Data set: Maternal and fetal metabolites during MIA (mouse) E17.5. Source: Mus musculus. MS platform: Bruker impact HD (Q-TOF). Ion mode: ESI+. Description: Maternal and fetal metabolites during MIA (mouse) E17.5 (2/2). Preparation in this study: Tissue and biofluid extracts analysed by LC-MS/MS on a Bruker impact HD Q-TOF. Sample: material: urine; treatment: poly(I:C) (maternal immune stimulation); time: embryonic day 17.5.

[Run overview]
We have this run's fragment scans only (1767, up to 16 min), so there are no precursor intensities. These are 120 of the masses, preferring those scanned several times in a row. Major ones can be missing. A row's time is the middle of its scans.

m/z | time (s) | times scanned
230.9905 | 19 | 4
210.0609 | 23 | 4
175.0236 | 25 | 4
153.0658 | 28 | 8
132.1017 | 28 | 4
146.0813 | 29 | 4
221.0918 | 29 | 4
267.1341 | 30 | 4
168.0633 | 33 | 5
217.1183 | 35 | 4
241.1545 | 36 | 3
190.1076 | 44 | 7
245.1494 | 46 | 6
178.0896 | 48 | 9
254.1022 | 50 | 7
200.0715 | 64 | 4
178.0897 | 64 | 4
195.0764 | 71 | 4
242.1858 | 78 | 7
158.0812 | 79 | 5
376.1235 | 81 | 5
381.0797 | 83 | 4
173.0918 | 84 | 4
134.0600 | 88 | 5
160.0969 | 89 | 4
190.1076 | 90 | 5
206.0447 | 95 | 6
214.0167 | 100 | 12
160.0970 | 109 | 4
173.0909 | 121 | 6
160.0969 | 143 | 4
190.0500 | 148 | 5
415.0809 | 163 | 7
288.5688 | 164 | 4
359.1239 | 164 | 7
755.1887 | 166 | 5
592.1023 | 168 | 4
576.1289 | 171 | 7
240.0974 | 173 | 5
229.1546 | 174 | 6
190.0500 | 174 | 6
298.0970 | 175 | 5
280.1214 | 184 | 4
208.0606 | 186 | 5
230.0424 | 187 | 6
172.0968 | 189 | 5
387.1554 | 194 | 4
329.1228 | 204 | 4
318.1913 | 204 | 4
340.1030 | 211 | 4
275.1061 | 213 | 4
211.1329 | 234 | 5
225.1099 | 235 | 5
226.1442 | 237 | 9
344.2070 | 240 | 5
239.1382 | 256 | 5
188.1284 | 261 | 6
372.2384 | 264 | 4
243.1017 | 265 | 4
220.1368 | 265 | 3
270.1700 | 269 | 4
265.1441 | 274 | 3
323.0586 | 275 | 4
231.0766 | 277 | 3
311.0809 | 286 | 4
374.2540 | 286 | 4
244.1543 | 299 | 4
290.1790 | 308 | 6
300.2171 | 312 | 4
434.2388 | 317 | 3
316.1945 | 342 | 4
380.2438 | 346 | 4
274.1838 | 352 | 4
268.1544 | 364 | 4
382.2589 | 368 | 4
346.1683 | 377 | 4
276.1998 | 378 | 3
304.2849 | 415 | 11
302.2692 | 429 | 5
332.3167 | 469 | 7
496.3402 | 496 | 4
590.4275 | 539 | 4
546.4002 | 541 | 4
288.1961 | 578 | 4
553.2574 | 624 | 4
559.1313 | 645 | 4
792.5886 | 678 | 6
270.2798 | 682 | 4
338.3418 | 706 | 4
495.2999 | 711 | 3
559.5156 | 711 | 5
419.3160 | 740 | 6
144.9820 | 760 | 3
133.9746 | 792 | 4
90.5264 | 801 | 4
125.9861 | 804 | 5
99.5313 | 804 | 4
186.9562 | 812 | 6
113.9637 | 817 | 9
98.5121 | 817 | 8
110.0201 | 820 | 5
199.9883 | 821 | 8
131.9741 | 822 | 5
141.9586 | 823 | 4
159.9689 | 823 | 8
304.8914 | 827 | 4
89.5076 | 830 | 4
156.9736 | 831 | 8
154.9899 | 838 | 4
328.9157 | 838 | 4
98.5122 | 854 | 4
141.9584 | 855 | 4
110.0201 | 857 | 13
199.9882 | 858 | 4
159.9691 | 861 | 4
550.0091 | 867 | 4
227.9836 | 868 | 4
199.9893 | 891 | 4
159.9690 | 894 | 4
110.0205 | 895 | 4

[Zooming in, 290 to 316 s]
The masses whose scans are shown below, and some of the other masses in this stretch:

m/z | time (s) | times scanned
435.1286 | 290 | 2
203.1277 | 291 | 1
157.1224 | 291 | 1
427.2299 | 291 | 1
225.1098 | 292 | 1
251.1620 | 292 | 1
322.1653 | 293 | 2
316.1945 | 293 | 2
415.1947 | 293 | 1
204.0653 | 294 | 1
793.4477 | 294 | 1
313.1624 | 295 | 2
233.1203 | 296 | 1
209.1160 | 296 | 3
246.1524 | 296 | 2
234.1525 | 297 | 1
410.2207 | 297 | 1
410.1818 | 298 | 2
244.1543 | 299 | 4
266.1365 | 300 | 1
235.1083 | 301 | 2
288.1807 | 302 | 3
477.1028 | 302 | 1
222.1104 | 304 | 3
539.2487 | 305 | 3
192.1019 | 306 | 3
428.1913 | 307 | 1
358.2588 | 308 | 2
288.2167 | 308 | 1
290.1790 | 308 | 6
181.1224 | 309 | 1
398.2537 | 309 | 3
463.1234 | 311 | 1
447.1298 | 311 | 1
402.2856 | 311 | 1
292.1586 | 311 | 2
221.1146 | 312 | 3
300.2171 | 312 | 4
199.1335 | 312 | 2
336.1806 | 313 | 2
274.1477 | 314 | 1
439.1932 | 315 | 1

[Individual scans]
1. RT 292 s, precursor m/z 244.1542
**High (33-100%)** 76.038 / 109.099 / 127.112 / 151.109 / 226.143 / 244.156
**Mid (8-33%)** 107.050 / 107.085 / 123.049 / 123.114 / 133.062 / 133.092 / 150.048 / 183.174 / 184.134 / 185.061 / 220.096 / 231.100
Ion formula probably C12H22NO4+. Much of the strong signal is not assigned to this ion.

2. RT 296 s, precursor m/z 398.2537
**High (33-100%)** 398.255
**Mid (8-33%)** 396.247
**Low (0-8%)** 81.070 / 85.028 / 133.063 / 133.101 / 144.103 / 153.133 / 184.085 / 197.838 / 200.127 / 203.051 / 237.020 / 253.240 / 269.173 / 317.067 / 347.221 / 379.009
acylcarnitine; CAR 14:3;O2; C21H35NO6; [M+H]+.
Assigned peaks:
- 81.070 C6H9+
- 85.028 C4H5O2+
- 133.101 C10H13+
- 144.103 C7H14NO2+
- 200.127 C10H18NO3+
- 269.173 C15H25O4+
- 398.255 C21H36NO6+ precursor

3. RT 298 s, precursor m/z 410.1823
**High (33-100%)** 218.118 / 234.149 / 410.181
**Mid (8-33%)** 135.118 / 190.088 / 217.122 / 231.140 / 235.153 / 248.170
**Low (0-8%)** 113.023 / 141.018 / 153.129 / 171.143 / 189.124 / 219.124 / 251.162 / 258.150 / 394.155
Ion formula probably C20H28NO8+. A better scan would help confirm this. (p = 0.72).
Assigned peaks:
- 113.023 C5H5O3+
- 141.018 C6H5O4+
- 217.122 C14H17O2+
- 218.118 C13H16NO2+
- 234.149 C14H20NO2+
- 251.162 C15H23O3+
- 258.150 C16H20NO2+
- 410.181 C20H28NO8+ precursor

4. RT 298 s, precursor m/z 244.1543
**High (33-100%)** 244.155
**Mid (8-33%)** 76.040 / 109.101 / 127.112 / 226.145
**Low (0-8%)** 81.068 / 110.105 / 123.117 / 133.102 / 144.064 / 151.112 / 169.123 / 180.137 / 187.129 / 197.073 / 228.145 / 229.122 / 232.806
The ion is C12H22NO4+. (p = 1.00).
Assigned peaks:
- 76.040 C2H6NO2+
- 109.101 C8H13+
- 123.117 C9H15+
- 127.112 C8H15O+
- 133.102 C10H13+
- 144.064 C6H10NO3+
- 151.112 C10H15O+ loss of C2H7NO3
- 169.123 C10H17O2+ loss of C2H5NO2
- 180.137 C11H18NO+ loss of CH2O2 + H2O
- 226.145 C12H20NO3+ loss of H2O
- 244.155 C12H22NO4+ precursor

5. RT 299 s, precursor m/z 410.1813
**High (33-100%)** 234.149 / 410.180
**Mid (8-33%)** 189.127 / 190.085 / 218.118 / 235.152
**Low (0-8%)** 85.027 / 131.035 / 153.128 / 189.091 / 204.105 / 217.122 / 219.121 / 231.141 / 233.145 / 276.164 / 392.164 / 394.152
Likely formula C20H27NO8 ([M+H]+, ion C20H28NO8+). (p = 0.71).
Assigned peaks:
- 189.091 C12H13O2+
- 189.127 C13H17O+
- 190.085 C11H12NO2+
- 217.122 C14H17O2+
- 218.118 C13H16NO2+
- 234.149 C14H20NO2+
- 410.180 C20H28NO8+ precursor

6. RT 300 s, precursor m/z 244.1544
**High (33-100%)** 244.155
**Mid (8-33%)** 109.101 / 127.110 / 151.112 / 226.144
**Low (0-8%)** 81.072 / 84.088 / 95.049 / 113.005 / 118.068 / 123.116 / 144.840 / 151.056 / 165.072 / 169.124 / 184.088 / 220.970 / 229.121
The ion is C12H22NO4+. (p = 0.93).
Assigned peaks:
- 95.049 C6H7O+
- 109.101 C8H13+
- 123.116 C9H15+
- 151.112 C10H15O+ loss of C2H7NO3
- 226.144 C12H20NO3+ loss of H2O
- 244.155 C12H22NO4+ precursor

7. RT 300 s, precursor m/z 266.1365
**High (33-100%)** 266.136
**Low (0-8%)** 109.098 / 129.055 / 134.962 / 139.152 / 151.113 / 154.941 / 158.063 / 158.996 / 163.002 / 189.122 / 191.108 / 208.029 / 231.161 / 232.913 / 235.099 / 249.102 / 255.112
The ion is C12H21NNaO4+. Another ion of the same compound would help confirm this.

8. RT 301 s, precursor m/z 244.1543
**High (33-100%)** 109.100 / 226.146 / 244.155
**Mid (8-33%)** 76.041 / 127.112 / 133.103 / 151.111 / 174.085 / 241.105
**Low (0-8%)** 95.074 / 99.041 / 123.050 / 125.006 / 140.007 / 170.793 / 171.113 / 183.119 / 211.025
The ion is C12H22NO4+.

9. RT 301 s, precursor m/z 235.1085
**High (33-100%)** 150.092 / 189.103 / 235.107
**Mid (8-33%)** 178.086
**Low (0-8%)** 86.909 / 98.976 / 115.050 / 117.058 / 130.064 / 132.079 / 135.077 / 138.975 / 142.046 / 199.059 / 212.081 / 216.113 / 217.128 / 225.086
Likely formula C12H14N2O3 ([M+H]+, ion C12H15N2O3+). (p = 0.92). Class: Carboxylic acids and derivatives.
Assigned peaks:
- 115.050 C4H7N2O2+
- 135.077 C4H11N2O3+
- 150.092 C9H12NO+ loss of C3H3NO2
- 178.086 C10H12NO2+ loss of C2H3NO
- 189.103 C11H13N2O+ loss of CH2O2
- 235.107 C12H15N2O3+ precursor
Structure candidates for C12H14N2O3 [M+H]+, most likely first:
- 15% C=CCCc1ccc(C(=O)NCC(=O)O)nc1 (in silico)
- 85% not listed

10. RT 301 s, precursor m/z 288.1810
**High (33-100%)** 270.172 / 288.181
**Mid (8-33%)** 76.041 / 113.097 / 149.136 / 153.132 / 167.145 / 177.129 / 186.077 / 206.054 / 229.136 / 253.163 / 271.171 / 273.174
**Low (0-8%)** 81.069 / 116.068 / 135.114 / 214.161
Likely formula C14H25NO5 ([M+H]+, ion C14H26NO5+). A better scan would help confirm this. (p = 0.80).
Assigned peaks:
- 81.069 C6H9+
- 113.097 C7H13O+
- 177.129 C12H17O+
- 186.077 C8H12NO4+
- 270.172 C14H24NO4+ loss of H2O
- 288.181 C14H26NO5+ precursor

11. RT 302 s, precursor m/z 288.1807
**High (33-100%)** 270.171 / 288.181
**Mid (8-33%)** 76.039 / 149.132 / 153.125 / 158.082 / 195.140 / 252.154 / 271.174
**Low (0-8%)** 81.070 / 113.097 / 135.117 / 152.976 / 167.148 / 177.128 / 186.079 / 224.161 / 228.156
Likely formula C14H25NO5 ([M+H]+, ion C14H26NO5+). (p = 0.83).
Assigned peaks:
- 76.039 C2H6NO2+
- 81.070 C6H9+
- 113.097 C7H13O+
- 135.117 C10H15+
- 149.132 C11H17+
- 158.082 C7H12NO3+
- 177.128 C12H17O+
- 270.171 C14H24NO4+ loss of H2O
- 288.181 C14H26NO5+ precursor

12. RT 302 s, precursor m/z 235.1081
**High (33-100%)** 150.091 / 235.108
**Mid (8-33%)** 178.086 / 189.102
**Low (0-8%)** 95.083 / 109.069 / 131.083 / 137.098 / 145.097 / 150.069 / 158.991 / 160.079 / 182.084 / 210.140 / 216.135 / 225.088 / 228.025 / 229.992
Mass differences fit CH2O2 to 189.102. Ranked ion formulas (unconfirmed): C12H15N2O3+, score 0.96. Top candidate: [M+H]+ of C12H14N2O3. Assuming C12H15N2O3+: assigned ions: 189.102 C11H13N2O+, 178.086 C10H12NO2+, 150.091 C9H12NO+. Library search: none.

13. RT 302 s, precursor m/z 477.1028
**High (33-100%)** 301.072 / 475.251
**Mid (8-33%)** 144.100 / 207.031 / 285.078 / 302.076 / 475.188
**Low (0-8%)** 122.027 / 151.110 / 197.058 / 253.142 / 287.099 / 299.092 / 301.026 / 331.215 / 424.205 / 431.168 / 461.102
Ion formula probably C22H21O12+.

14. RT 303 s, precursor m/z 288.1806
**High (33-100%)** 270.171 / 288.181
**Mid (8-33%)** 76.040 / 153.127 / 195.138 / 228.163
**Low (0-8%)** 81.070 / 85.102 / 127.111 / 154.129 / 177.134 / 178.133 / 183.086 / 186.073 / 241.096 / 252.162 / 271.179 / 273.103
Likely formula C14H25NO5 ([M+H]+, ion C14H26NO5+). A better scan would help confirm this. (p = 0.80).
Assigned peaks:
- 76.040 C2H6NO2+
- 81.070 C6H9+
- 85.102 C6H13+
- 127.111 C8H15O+
- 153.127 C10H17O+
- 195.138 C12H19O2+ loss of C2H7NO3
- 270.171 C14H24NO4+ loss of H2O
- 288.181 C14H26NO5+ precursor

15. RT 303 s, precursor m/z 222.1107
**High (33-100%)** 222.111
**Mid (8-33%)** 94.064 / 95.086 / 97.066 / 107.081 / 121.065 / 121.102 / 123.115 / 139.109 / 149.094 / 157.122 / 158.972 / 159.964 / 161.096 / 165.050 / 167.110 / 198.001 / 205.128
Small ions: 121.102 C9H13+, 97.066 C6H9O+, 95.086 C7H11+. No formula scored well. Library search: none.

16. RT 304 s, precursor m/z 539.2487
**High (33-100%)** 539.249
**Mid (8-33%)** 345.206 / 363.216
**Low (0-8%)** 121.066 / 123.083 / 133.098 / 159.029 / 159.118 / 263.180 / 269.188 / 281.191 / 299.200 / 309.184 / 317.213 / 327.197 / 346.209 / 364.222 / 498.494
Ion formula probably C27H39O11+. (p = 0.55).
Assigned peaks:
- 121.066 C8H9O+
- 159.029 C6H7O5+
- 159.118 C12H15+
- 263.180 C20H23+
- 269.188 C19H25O+
- 281.191 C20H25O+
- 299.200 C20H27O2+
- 309.184 C21H25O2+
- 317.213 C20H29O3+
- 327.197 C21H27O3+
- 345.206 C21H29O4+
- 363.216 C21H31O5+
- 539.249 C27H39O11+ precursor
Structure candidates for C27H38O11 [M+H]+, most likely first:
- 30% cortisol 21-glucuronide, CC12CCC(=O)C=C1CCC1C2C(O)CC2(C)C1CCC2(O)C(=O)COC1OC(C(=O)O)C(O)C(O)C1O
- 10% CC12CCC(=O)C=C1CCC1C2C(O)CC2(C)C1CCC2(O)C(=O)COC(=O)C1OC(O)C(O)C(O)C1O
- 60% not listed

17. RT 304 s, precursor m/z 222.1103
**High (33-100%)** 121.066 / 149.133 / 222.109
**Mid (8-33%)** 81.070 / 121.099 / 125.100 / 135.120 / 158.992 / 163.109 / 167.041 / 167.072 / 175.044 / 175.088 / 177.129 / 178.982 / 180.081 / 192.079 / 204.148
The ion is C10H17NNaO3+. Another ion of the same compound would help confirm this.

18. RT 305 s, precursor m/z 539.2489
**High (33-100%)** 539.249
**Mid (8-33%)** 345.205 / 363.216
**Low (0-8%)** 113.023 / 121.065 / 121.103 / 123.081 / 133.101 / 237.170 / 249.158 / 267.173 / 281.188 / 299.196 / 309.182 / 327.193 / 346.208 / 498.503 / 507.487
Ion formula probably C27H39O11+. (p = 0.81).
Assigned peaks:
- 113.023 C5H5O3+
- 121.065 C8H9O+
- 123.081 C8H11O+
- 133.101 C10H13+
- 237.170 C11H25O5+
- 267.173 C19H23O+
- 281.188 C20H25O+
- 309.182 C21H25O2+
- 327.193 C21H27O3+
- 345.205 C21H29O4+
- 363.216 C21H31O5+
- 539.249 C27H39O11+ precursor
Structure candidates for C27H38O11 [M+H]+, most likely first:
- 19% cortisol 21-glucuronide, CC12CCC(=O)C=C1CCC1C2C(O)CC2(C)C1CCC2(O)C(=O)COC1OC(C(=O)O)C(O)C(O)C1O
- 5% CC12CCC(=O)C=C1CCC1C2C(O)CC2(C)C1CCC2(O)C(=O)COC(=O)C1OC(O)C(O)C(O)C1O
- 76% not listed

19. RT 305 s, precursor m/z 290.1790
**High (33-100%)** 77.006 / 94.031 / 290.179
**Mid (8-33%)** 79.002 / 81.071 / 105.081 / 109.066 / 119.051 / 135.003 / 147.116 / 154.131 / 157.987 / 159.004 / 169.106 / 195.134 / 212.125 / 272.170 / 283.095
Mass differences fit H2O to 272.170. Ranked ion formulas (unconfirmed): C14H28NO3S+, score 0.75. Top candidate: [M+H]+ of C14H27NO3S. Assuming C14H28NO3S+: fragment formulas: 272.170 C14H26NO2S+, 147.116 C11H15+, 119.051 C5H11OS+, 94.031 C2H8NOS+, 77.006 C2H5OS+. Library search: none.

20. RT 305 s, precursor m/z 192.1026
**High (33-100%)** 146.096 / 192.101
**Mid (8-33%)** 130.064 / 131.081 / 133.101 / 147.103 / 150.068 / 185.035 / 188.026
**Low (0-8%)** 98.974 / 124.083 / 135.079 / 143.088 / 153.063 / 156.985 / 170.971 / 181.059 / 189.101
The ion is C11H14NO2+. (p = 0.97).
Assigned peaks:
- 133.101 C10H13+ loss of CHNO2
- 146.096 C10H12N+ loss of CH2O2
- 192.101 C11H14NO2+ precursor

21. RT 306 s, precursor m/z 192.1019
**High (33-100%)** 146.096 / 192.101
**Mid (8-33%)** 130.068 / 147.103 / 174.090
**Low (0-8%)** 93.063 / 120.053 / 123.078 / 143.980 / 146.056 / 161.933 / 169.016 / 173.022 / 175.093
The ion is C11H14NO2+. (p = 0.97).
Assigned peaks:
- 146.096 C10H12N+ loss of CH2O2
- 174.090 C11H12NO+ loss of H2O
- 192.101 C11H14NO2+ precursor

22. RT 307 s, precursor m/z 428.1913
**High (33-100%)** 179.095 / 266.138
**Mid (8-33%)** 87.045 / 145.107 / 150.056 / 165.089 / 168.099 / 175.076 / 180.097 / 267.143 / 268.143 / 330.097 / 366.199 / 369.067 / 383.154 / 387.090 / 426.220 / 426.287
Mass differences fit C6H10O5 to 266.138. Small ions: 145.107 C5H13N4O+, 87.045 C4H7O2+. No formula scored well. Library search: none.

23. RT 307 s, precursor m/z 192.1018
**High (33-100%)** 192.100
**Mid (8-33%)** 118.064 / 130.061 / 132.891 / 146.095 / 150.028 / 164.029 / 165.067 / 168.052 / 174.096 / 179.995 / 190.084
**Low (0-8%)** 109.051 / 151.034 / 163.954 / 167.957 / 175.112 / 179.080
Ion formula probably C11H14NO2+.

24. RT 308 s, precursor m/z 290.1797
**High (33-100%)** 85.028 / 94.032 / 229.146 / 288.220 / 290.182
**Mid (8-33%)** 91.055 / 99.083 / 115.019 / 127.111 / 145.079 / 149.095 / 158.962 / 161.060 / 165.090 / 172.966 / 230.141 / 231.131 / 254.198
No formula scored well. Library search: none.

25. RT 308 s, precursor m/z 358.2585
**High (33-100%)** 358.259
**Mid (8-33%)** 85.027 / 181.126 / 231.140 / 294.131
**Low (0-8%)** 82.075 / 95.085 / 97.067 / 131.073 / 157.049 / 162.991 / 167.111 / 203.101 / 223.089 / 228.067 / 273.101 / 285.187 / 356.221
Ion formula probably C19H36NO5+. This spectrum alone may not be enough to confirm it.

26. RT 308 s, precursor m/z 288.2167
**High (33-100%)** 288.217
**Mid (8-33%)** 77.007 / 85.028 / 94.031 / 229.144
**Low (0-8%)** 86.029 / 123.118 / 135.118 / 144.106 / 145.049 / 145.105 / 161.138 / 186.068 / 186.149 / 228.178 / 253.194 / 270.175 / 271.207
Ion formula probably C15H30NO4+. A better scan would help confirm this.

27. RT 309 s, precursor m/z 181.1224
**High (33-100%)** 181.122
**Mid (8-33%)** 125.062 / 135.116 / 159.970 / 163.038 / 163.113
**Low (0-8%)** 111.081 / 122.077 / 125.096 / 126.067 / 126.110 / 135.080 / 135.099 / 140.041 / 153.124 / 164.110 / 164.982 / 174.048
Likely formula C11H16O2 ([M+H]+, ion C11H17O2+).

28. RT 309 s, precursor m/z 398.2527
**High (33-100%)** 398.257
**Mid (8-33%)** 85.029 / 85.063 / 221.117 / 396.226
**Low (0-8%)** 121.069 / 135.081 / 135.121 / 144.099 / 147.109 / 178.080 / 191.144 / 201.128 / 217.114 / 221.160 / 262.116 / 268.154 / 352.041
Small ions: 85.029 C4H5O2+. No formula scored well. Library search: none.

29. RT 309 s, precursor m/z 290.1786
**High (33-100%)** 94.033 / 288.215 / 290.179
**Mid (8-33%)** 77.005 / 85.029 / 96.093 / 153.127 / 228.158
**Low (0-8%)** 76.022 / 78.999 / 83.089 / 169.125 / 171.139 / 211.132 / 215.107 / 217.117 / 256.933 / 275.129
Small ions: 171.139 C10H19O2+, 85.029 C4H5O2+. No formula scored well. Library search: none.

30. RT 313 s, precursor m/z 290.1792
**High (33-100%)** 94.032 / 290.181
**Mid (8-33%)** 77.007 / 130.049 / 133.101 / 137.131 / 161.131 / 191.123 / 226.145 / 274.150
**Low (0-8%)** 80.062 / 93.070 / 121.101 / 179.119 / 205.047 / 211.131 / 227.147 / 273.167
Ranked ion formulas (unconfirmed): C14H28NO3S+, score 0.28. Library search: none.

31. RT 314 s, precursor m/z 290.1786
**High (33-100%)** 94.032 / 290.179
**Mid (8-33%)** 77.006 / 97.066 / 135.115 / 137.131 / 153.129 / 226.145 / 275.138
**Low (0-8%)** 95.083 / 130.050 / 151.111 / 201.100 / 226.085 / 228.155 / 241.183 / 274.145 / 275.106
Ranked ion formulas (unconfirmed): C14H28NO3S+, score 0.64. Top candidate: [M+H]+ of C14H27NO3S. Assuming C14H28NO3S+: assigned ions: 274.145 C13H24NO3S+, 226.145 C12H20NO3+, 151.111 C10H15O+, 137.131 C10H17+, 130.050 C5H8NO3+, 97.066 C6H9O+, 94.032 C2H8NOS+, 77.006 C2H5OS+. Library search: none.

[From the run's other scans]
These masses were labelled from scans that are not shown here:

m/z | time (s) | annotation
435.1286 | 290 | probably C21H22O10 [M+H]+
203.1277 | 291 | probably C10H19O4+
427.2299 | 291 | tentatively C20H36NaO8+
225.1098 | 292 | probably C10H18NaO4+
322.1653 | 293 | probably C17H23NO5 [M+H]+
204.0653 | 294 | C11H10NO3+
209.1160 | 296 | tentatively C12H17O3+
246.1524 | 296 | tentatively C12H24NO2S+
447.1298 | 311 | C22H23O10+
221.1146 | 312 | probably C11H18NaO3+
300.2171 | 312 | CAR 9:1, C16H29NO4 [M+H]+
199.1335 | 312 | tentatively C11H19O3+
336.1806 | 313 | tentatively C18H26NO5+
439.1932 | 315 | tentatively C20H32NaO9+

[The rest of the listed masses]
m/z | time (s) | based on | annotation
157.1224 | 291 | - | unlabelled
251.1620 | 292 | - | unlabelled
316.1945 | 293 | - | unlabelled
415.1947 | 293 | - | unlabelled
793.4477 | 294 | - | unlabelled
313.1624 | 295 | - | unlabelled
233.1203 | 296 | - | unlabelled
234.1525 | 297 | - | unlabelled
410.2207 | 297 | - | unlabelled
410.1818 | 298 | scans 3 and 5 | probably C20H27NO8 [M+H]+
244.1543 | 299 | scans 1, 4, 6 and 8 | tentatively C12H22NO4+ (the spectrum may be mixed)
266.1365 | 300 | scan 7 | probably C12H21NNaO4+
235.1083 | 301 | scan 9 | probably C12H14N2O3 [M+H]+
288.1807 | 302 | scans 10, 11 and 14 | probably C14H25NO5 [M+H]+
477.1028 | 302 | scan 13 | tentatively C22H21O12+
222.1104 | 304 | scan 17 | probably C10H17NNaO3+
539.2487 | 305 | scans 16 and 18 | tentatively C27H39O11+
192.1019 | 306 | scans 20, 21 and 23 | C11H14NO2+
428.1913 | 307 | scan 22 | unlabelled
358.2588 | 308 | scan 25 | tentatively C19H36NO5+
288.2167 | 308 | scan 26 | tentatively C15H30NO4+
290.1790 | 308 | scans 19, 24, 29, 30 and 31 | unlabelled
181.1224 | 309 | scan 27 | probably C11H16O2 [M+H]+
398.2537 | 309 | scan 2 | CAR 14:3;O2, C21H35NO6 [M+H]+
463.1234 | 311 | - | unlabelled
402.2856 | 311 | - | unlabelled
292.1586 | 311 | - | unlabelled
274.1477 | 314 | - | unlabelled